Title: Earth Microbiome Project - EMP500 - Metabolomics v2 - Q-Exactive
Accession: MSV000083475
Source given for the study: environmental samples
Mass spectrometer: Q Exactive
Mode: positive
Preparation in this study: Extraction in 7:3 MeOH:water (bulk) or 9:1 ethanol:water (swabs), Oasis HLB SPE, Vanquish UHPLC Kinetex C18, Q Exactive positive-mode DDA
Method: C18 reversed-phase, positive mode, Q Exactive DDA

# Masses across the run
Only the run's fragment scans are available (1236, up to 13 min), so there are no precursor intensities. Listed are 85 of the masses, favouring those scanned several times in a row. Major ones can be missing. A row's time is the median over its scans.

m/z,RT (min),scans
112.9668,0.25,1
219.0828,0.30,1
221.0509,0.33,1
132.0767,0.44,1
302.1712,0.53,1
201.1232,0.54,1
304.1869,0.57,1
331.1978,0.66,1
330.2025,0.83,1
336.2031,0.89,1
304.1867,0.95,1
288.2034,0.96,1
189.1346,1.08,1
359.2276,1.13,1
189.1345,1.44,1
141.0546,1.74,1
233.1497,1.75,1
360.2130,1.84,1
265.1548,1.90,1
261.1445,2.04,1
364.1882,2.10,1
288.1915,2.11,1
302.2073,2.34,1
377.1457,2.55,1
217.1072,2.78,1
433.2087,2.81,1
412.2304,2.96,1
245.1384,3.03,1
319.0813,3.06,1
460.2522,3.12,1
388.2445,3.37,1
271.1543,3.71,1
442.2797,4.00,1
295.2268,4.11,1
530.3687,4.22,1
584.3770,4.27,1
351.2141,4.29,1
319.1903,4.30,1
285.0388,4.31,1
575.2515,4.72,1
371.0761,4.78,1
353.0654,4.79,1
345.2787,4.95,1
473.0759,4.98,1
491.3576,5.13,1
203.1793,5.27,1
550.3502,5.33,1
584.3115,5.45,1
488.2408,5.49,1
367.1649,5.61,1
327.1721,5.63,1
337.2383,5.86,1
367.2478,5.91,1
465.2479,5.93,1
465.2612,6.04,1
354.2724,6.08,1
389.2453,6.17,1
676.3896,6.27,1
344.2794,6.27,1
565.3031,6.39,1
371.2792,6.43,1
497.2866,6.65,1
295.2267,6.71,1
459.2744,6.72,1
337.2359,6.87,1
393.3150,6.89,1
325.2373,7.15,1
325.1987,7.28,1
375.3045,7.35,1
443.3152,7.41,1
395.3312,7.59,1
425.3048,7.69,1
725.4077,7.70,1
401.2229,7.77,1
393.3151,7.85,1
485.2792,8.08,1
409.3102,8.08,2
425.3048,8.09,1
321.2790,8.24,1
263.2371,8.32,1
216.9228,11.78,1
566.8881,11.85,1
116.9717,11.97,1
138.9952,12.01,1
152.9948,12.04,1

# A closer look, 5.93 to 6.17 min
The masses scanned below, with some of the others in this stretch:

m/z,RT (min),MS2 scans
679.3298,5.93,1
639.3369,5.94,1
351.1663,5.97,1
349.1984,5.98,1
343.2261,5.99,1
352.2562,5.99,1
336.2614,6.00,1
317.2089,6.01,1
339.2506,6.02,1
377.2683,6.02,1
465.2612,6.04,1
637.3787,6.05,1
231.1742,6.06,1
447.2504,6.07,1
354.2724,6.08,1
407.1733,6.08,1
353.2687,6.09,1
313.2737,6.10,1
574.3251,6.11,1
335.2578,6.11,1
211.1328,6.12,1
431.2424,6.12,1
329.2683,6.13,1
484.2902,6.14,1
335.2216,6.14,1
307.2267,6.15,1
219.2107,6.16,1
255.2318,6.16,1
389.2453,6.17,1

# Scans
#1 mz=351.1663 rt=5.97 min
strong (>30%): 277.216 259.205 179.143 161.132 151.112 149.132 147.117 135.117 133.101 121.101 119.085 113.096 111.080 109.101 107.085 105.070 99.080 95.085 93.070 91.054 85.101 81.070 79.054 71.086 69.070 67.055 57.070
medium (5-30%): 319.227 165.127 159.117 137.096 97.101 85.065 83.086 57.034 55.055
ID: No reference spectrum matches. No formula scored well. By mass alone: 165.127 C11H17O+, 161.132 C12H17+, 159.117 C12H15+, 151.112 C10H15O+, 149.132 C11H17+, 147.117 C11H15+, 137.096 C9H13O+, 119.085 C9H11+, 113.096 C7H13O+, 111.080 C7H11O+, 109.101 C8H13+, 107.085 C8H11+, 105.070 C8H9+, 99.080 C6H11O+, 97.101 C7H13+, 95.085 C7H11+, 93.070 C7H9+, 91.054 C7H7+, 85.101 C6H13+, 85.065 C5H9O+, 83.086 C6H11+, 81.070 C6H9+, 79.054 C6H7+, 71.086 C5H11+, 69.070 C5H9+, 67.055 C5H7+, 57.070 C4H9+. Commonly read as 91.054 (benzyl or tropylium), though other structures fit.

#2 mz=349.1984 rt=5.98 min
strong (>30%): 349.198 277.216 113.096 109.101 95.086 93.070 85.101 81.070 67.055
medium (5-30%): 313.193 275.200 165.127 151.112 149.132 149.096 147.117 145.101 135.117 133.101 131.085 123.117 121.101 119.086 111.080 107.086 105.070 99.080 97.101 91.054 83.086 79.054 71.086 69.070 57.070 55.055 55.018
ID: Composition C18H30NaO5+; not identified further. This ion alone may not settle the call.
Fragment ions: 55.018: C3H3O+; 55.055: C4H7+; 57.070: C4H9+; 67.055: C5H7+; 69.070: C5H9+; 71.086: C5H11+; 79.054: C6H7+; 81.070: C6H9+; 83.086: C6H11+; 85.101: C6H13+; 91.054: C7H7+; 93.070: C7H9+; 95.086: C7H11+; 97.101: C7H13+; 99.080: C6H11O+; 105.070: C8H9+; 107.086: C8H11+; 109.101: C8H13+; 111.080: C7H11O+; 113.096: C7H13O+; 119.086: C9H11+; 123.117: C9H15+; 131.085: C10H11+; 145.101: C11H13+; 147.117: C11H15+; 149.096: C10H13O+; 149.132: C11H17+; 151.112: C10H15O+ (loss of C8H15NaO4); 165.127: C11H17O+ (loss of C7H13NaO4); 275.200: C18H27O2+; 349.198: C18H30NaO5+ precursor

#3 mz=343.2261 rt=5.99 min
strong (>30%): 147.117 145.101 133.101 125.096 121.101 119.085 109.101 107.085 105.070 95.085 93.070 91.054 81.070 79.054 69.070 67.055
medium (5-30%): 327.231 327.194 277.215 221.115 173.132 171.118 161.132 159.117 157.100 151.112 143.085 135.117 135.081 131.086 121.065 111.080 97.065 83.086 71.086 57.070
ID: Tentative composition C22H31O3+. A better scan would help confirm this.
Fragment ions: 57.070: C4H9+; 67.055: C5H7+; 69.070: C5H9+; 71.086: C5H11+; 79.054: C6H7+; 81.070: C6H9+; 83.086: C6H11+; 91.054: C7H7+; 93.070: C7H9+; 95.085: C7H11+; 97.065: C6H9O+; 105.070: C8H9+; 107.085: C8H11+; 109.101: C8H13+; 111.080: C7H11O+; 119.085: C9H11+; 121.065: C8H9O+; 125.096: C8H13O+; 131.086: C10H11+; 135.081: C9H11O+; 143.085: C11H11+; 145.101: C11H13+ (loss of C11H18O3); 147.117: C11H15+ (loss of C11H16O3); 151.112: C10H15O+ (loss of C12H16O2); 159.117: C12H15+ (loss of C10H16O3); 161.132: C12H17+ (loss of C10H14O3); 171.118: C13H15+ (loss of C9H16O3); 173.132: C13H17+ (loss of C9H14O3); 277.215: C18H29O2+ (loss of C4H2O)

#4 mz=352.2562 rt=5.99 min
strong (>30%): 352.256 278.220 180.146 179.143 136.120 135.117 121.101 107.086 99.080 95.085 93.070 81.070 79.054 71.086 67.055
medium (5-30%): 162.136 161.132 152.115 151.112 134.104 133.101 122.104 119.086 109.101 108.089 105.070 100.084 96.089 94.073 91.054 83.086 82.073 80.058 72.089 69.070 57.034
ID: Composition C21H35O4+; not identified further. What was isolated is the M+1 isotope of that ion.

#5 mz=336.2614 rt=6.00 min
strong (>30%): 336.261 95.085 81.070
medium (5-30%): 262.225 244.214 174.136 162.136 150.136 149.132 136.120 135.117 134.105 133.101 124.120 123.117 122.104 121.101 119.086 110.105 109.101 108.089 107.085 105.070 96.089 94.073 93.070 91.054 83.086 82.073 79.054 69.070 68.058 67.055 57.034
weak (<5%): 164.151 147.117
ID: Composition C21H35O3+; not identified further. What was isolated is the M+1 isotope of that ion.

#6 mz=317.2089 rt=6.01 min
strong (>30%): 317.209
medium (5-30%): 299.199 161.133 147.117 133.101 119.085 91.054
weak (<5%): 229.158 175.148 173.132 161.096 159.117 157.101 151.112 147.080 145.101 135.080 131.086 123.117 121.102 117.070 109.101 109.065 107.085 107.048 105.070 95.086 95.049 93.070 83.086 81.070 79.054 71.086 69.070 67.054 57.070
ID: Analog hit: FA 18:3 | [M+Na]+ | delta +15.9949 | +O. That gives C18H30O3 ([M+Na]+). Treat the relationship as a lead only.
Fragment ions: 57.070: C4H9+; 67.054: C5H7+; 69.070: C5H9+; 79.054: C6H7+; 81.070: C6H9+; 83.086: C6H11+; 91.054: C7H7+; 93.070: C7H9+; 95.049: C6H7O+; 95.086: C7H11+; 105.070: C8H9+; 107.048: C7H7O+; 107.085: C8H11+; 109.065: C7H9O+; 109.101: C8H13+; 117.070: C9H9+; 119.085: C9H11+ (loss of C9H19NaO3); 123.117: C9H15+ (loss of C9H15NaO3); 131.086: C10H11+; 135.080: C9H11O+ (loss of C9H19NaO2); 145.101: C11H13+; 147.080: C10H11O+; 147.117: C11H15+ (loss of C7H15NaO3); 157.101: C12H13+; 159.117: C12H15+; 161.096: C11H13O+; 161.133: C12H17+ (loss of C6H13NaO3); 173.132: C13H17+; 175.148: C13H19+ (loss of C5H11NaO3); 299.199: C18H28NaO2+ (loss of H2O); 317.209: C18H30NaO3+ precursor

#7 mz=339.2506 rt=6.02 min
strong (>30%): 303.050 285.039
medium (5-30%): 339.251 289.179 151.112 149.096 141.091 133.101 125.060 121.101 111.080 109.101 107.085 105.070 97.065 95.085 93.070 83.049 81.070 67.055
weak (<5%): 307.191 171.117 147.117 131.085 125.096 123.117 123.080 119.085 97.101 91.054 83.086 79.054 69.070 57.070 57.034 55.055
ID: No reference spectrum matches. No formula scored well. By mass alone: 125.060 C7H9O2+, 111.080 C7H11O+, 109.101 C8H13+, 107.085 C8H11+, 105.070 C8H9+, 97.065 C6H9O+, 95.085 C7H11+, 93.070 C7H9+, 83.049 C5H7O+, 81.070 C6H9+, 67.055 C5H7+.

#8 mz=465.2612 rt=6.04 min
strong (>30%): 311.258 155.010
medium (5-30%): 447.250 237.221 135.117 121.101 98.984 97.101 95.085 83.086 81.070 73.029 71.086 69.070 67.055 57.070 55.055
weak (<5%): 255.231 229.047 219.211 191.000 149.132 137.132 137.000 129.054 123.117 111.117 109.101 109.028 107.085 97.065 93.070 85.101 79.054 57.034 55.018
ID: A weak lead: LPG 16:1, C22H43O9P, [M+H-H2O]+.
Fragment ions: 55.018: C3H3O+; 55.055: C4H7+; 57.070: C4H9+; 67.055: C5H7+; 69.070: C5H9+; 71.086: C5H11+; 73.029: C3H5O2+; 81.070: C6H9+; 83.086: C6H11+; 95.085: C7H11+; 97.101: C7H13+; 98.984: H4O4P+; 129.054: C6H9O3+; 155.010: C3H8O5P+; 237.221: C16H29O+; 311.258: C19H35O3+ (loss of C3H7O5P); 447.250: C22H40O7P+ (loss of H2O)

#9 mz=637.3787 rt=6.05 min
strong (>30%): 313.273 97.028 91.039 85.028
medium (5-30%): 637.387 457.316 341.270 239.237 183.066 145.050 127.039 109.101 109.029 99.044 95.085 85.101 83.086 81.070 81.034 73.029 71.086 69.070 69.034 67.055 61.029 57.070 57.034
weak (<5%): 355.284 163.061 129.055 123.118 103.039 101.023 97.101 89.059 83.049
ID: Tentative composition C31H57O13+.
Fragment ions: 57.034: C3H5O+; 57.070: C4H9+; 61.029: C2H5O2+; 67.055: C5H7+; 69.034: C4H5O+; 69.070: C5H9+; 71.086: C5H11+; 73.029: C3H5O2+; 81.034: C5H5O+; 81.070: C6H9+; 83.086: C6H11+; 85.028: C4H5O2+; 85.101: C6H13+; 91.039: C3H7O3+; 95.085: C7H11+; 97.028: C5H5O2+; 97.101: C7H13+; 99.044: C5H7O2+; 101.023: C4H5O3+; 109.029: C6H5O2+; 109.101: C8H13+; 127.039: C6H7O3+; 145.050: C6H9O4+; 239.237: C16H31O+; 313.273: C19H37O3+; 457.316: C25H45O7+ (loss of C6H12O6)

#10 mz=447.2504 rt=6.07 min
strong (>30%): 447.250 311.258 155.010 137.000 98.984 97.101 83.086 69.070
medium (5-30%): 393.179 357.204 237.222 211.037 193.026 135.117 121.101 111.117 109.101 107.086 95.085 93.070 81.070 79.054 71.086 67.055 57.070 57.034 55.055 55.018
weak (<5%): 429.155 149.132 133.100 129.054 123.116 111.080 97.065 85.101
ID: Comes out with scan 8, and together they fit one molecule, C22H43O9P, as [M+H-H2O]+ there and [M+H-2H2O]+ here. Without that clue: Likely formula C27H36O4 ([M+Na]+, ion C27H36NaO4+). This ion alone may not settle the call.
Fragment ions: 55.018: C3H3O+; 55.055: C4H7+; 57.034: C3H5O+; 57.070: C4H9+; 67.055: C5H7+; 69.070: C5H9+; 71.086: C5H11+; 79.054: C6H7+; 81.070: C6H9+; 83.086: C6H11+; 85.101: C6H13+; 93.070: C7H9+; 95.085: C7H11+; 97.065: C6H9O+; 97.101: C7H13+; 107.086: C8H11+; 109.101: C8H13+; 111.080: C7H11O+; 111.117: C8H15+; 129.054: C6H9O3+; 193.026: C11H6NaO2+; 211.037: C11H8NaO3+; 237.222: C16H29O+; 357.204: C20H30NaO4+ (loss of C7H6); 447.250: C27H36NaO4+ precursor

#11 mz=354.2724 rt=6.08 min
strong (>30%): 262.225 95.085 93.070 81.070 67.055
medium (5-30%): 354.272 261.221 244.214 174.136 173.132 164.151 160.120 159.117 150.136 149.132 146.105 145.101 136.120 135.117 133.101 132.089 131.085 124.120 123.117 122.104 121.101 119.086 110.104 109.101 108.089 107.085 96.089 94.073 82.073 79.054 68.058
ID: Composition C21H37O4+; not identified further. What was isolated is the M+1 isotope of that ion.

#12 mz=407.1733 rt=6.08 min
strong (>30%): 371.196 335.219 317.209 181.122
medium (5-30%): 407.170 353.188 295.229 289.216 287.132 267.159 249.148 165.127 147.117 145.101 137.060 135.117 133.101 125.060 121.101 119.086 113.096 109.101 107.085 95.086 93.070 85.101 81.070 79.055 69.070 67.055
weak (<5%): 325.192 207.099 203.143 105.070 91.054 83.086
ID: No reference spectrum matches. No formula scored well. Losses from the precursor: HCl to 371.196. By mass alone: 165.127 C11H17O+, 147.117 C11H15+, 145.101 C11H13+, 137.060 C8H9O2+, 125.060 C7H9O2+, 119.086 C9H11+, 113.096 C7H13O+, 109.101 C8H13+, 107.085 C8H11+, 95.086 C7H11+, 93.070 C7H9+, 85.101 C6H13+, 81.070 C6H9+, 79.055 C6H7+, 69.070 C5H9+, 67.055 C5H7+.

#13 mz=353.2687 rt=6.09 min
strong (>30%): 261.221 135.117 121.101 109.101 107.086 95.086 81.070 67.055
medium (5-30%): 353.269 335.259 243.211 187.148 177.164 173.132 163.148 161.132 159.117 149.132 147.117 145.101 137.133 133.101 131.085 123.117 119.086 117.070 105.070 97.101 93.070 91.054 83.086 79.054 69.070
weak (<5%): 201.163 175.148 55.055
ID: A weak lead: MG 18:3, C21H36O4, [M+H]+.
Fragment ions: 55.055: C4H7+; 67.055: C5H7+; 69.070: C5H9+; 79.054: C6H7+; 81.070: C6H9+; 83.086: C6H11+; 91.054: C7H7+; 93.070: C7H9+; 95.086: C7H11+; 97.101: C7H13+; 105.070: C8H9+; 107.086: C8H11+; 109.101: C8H13+; 117.070: C9H9+; 119.086: C9H11+; 123.117: C9H15+; 131.085: C10H11+; 137.133: C10H17+; 145.101: C11H13+; 147.117: C11H15+; 149.132: C11H17+; 159.117: C12H15+; 161.132: C12H17+ (loss of C9H20O4); 163.148: C12H19+ (loss of C9H18O4); 173.132: C13H17+; 175.148: C13H19+ (loss of C8H18O4); 177.164: C13H21+ (loss of C8H16O4); 187.148: C14H19+; 243.211: C18H27+; 261.221: C18H29O+ (loss of C3H8O3); 335.259: C21H35O3+ (loss of H2O); 353.269: C21H37O4+ precursor

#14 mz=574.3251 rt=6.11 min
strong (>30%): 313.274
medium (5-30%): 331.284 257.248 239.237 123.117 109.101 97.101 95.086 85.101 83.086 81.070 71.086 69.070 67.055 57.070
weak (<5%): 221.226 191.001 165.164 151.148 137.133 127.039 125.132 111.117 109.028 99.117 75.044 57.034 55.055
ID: A weak lead: SQMG 16:0, C25H48O11S, [M+NH4]+.
Fragment ions: 57.070: C4H9+; 67.055: C5H7+; 69.070: C5H9+; 71.086: C5H11+; 81.070: C6H9+; 83.086: C6H11+; 85.101: C6H13+; 95.086: C7H11+; 97.101: C7H13+; 109.101: C8H13+; 123.117: C9H15+; 239.237: C16H31O+; 257.248: C16H33O2+; 313.274: C19H37O3+; 331.284: C19H39O4+

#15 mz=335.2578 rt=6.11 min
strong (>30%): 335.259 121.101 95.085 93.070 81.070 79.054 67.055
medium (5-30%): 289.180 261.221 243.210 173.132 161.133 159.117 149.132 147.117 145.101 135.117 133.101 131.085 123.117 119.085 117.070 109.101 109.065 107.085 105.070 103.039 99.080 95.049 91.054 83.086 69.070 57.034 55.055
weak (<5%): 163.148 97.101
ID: A weak lead: MG 18:3, C21H36O4, [M+H-H2O]+.
Fragment ions: 55.055: C4H7+; 57.034: C3H5O+; 67.055: C5H7+; 69.070: C5H9+; 79.054: C6H7+; 81.070: C6H9+; 83.086: C6H11+; 91.054: C7H7+; 93.070: C7H9+; 95.049: C6H7O+; 95.085: C7H11+; 97.101: C7H13+; 99.080: C6H11O+; 103.039: C4H7O3+; 105.070: C8H9+; 107.085: C8H11+; 109.065: C7H9O+; 109.101: C8H13+; 117.070: C9H9+; 119.085: C9H11+; 123.117: C9H15+; 131.085: C10H11+; 145.101: C11H13+ (loss of C10H22O3); 147.117: C11H15+ (loss of C10H20O3); 149.132: C11H17+ (loss of C10H18O3); 159.117: C12H15+ (loss of C9H20O3); 161.133: C12H17+ (loss of C9H18O3); 163.148: C12H19+ (loss of C9H16O3); 173.132: C13H17+ (loss of C8H18O3); 243.210: C18H27+ (loss of C3H8O3); 261.221: C18H29O+ (loss of C3H6O2); 335.259: C21H35O3+ precursor

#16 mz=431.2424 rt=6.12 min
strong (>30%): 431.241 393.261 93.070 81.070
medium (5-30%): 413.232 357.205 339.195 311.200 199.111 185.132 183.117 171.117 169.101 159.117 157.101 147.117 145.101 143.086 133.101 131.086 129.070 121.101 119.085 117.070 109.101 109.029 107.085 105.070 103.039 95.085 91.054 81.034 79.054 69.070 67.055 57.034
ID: Tentative composition C25H35O6+. This ion alone may not settle the call.
Fragment ions: 57.034: C3H5O+; 67.055: C5H7+; 69.070: C5H9+; 79.054: C6H7+; 81.034: C5H5O+; 81.070: C6H9+; 91.054: C7H7+; 93.070: C7H9+; 95.085: C7H11+; 103.039: C4H7O3+; 105.070: C8H9+; 107.085: C8H11+; 109.029: C6H5O2+; 109.101: C8H13+; 117.070: C9H9+; 119.085: C9H11+; 129.070: C10H9+; 131.086: C10H11+; 143.086: C11H11+; 145.101: C11H13+; 147.117: C11H15+; 157.101: C12H13+; 159.117: C12H15+; 169.101: C13H13+; 171.117: C13H15+; 183.117: C14H15+; 185.132: C14H17+; 199.111: C14H15O+; 311.200: C21H27O2+ (loss of C4H8O4); 339.195: C22H27O3+ (loss of C3H8O3); 357.205: C22H29O4+ (loss of C3H6O2); 413.232: C25H33O5+ (loss of H2O); 431.241: C25H35O6+ precursor

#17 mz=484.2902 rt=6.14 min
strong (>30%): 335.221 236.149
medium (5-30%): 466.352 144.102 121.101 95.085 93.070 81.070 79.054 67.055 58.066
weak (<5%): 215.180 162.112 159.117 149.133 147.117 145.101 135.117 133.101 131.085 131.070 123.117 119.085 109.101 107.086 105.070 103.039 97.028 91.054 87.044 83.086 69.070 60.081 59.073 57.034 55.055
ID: Tentative composition C25H42NO8+.
Fragment ions: 57.034: C3H5O+; 67.055: C5H7+; 79.054: C6H7+; 81.070: C6H9+; 93.070: C7H9+; 95.085: C7H11+; 236.149: C10H22NO5+; 335.221: C20H31O4+ (loss of C5H11NO4)

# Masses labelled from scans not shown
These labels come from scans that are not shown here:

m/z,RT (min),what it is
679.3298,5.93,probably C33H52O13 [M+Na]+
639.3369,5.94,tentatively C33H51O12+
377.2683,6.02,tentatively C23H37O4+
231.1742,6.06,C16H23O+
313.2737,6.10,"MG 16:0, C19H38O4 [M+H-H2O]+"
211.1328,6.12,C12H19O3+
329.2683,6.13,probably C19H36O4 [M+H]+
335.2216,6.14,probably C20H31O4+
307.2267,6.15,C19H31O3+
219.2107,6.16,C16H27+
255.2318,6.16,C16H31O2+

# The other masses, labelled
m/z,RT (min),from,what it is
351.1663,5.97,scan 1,not assigned
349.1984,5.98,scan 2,probably C18H30NaO5+
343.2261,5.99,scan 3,tentatively C22H31O3+
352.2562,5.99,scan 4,perhaps an isotope peak of C21H35O4+
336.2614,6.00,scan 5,perhaps an isotope peak of C21H35O3+
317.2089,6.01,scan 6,probably C18H30O3 [M+Na]+
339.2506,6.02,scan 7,not assigned
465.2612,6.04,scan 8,"tentatively LPG 16:1, C22H43O9P [M+H-H2O]+"
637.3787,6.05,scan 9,tentatively C31H57O13+
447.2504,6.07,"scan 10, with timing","probably C27H36O4 [M+Na]+, though it may just be [M+H-2H2O]+ of the molecule that gives 465.2612 (tentatively LPG 16:1)"
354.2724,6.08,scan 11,perhaps an isotope peak of C21H37O4+
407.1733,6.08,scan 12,not assigned
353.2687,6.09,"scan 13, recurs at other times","tentatively MG 18:3, C21H36O4 [M+H]+ (perhaps background, or a peak's tail)"
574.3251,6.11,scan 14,"tentatively SQMG 16:0, C25H48O11S [M+NH4]+"
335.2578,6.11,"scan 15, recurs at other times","tentatively MG 18:3, C21H36O4 [M+H-H2O]+ (perhaps background, or a peak's tail)"
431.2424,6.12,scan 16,tentatively C25H35O6+
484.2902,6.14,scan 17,tentatively C25H42NO8+
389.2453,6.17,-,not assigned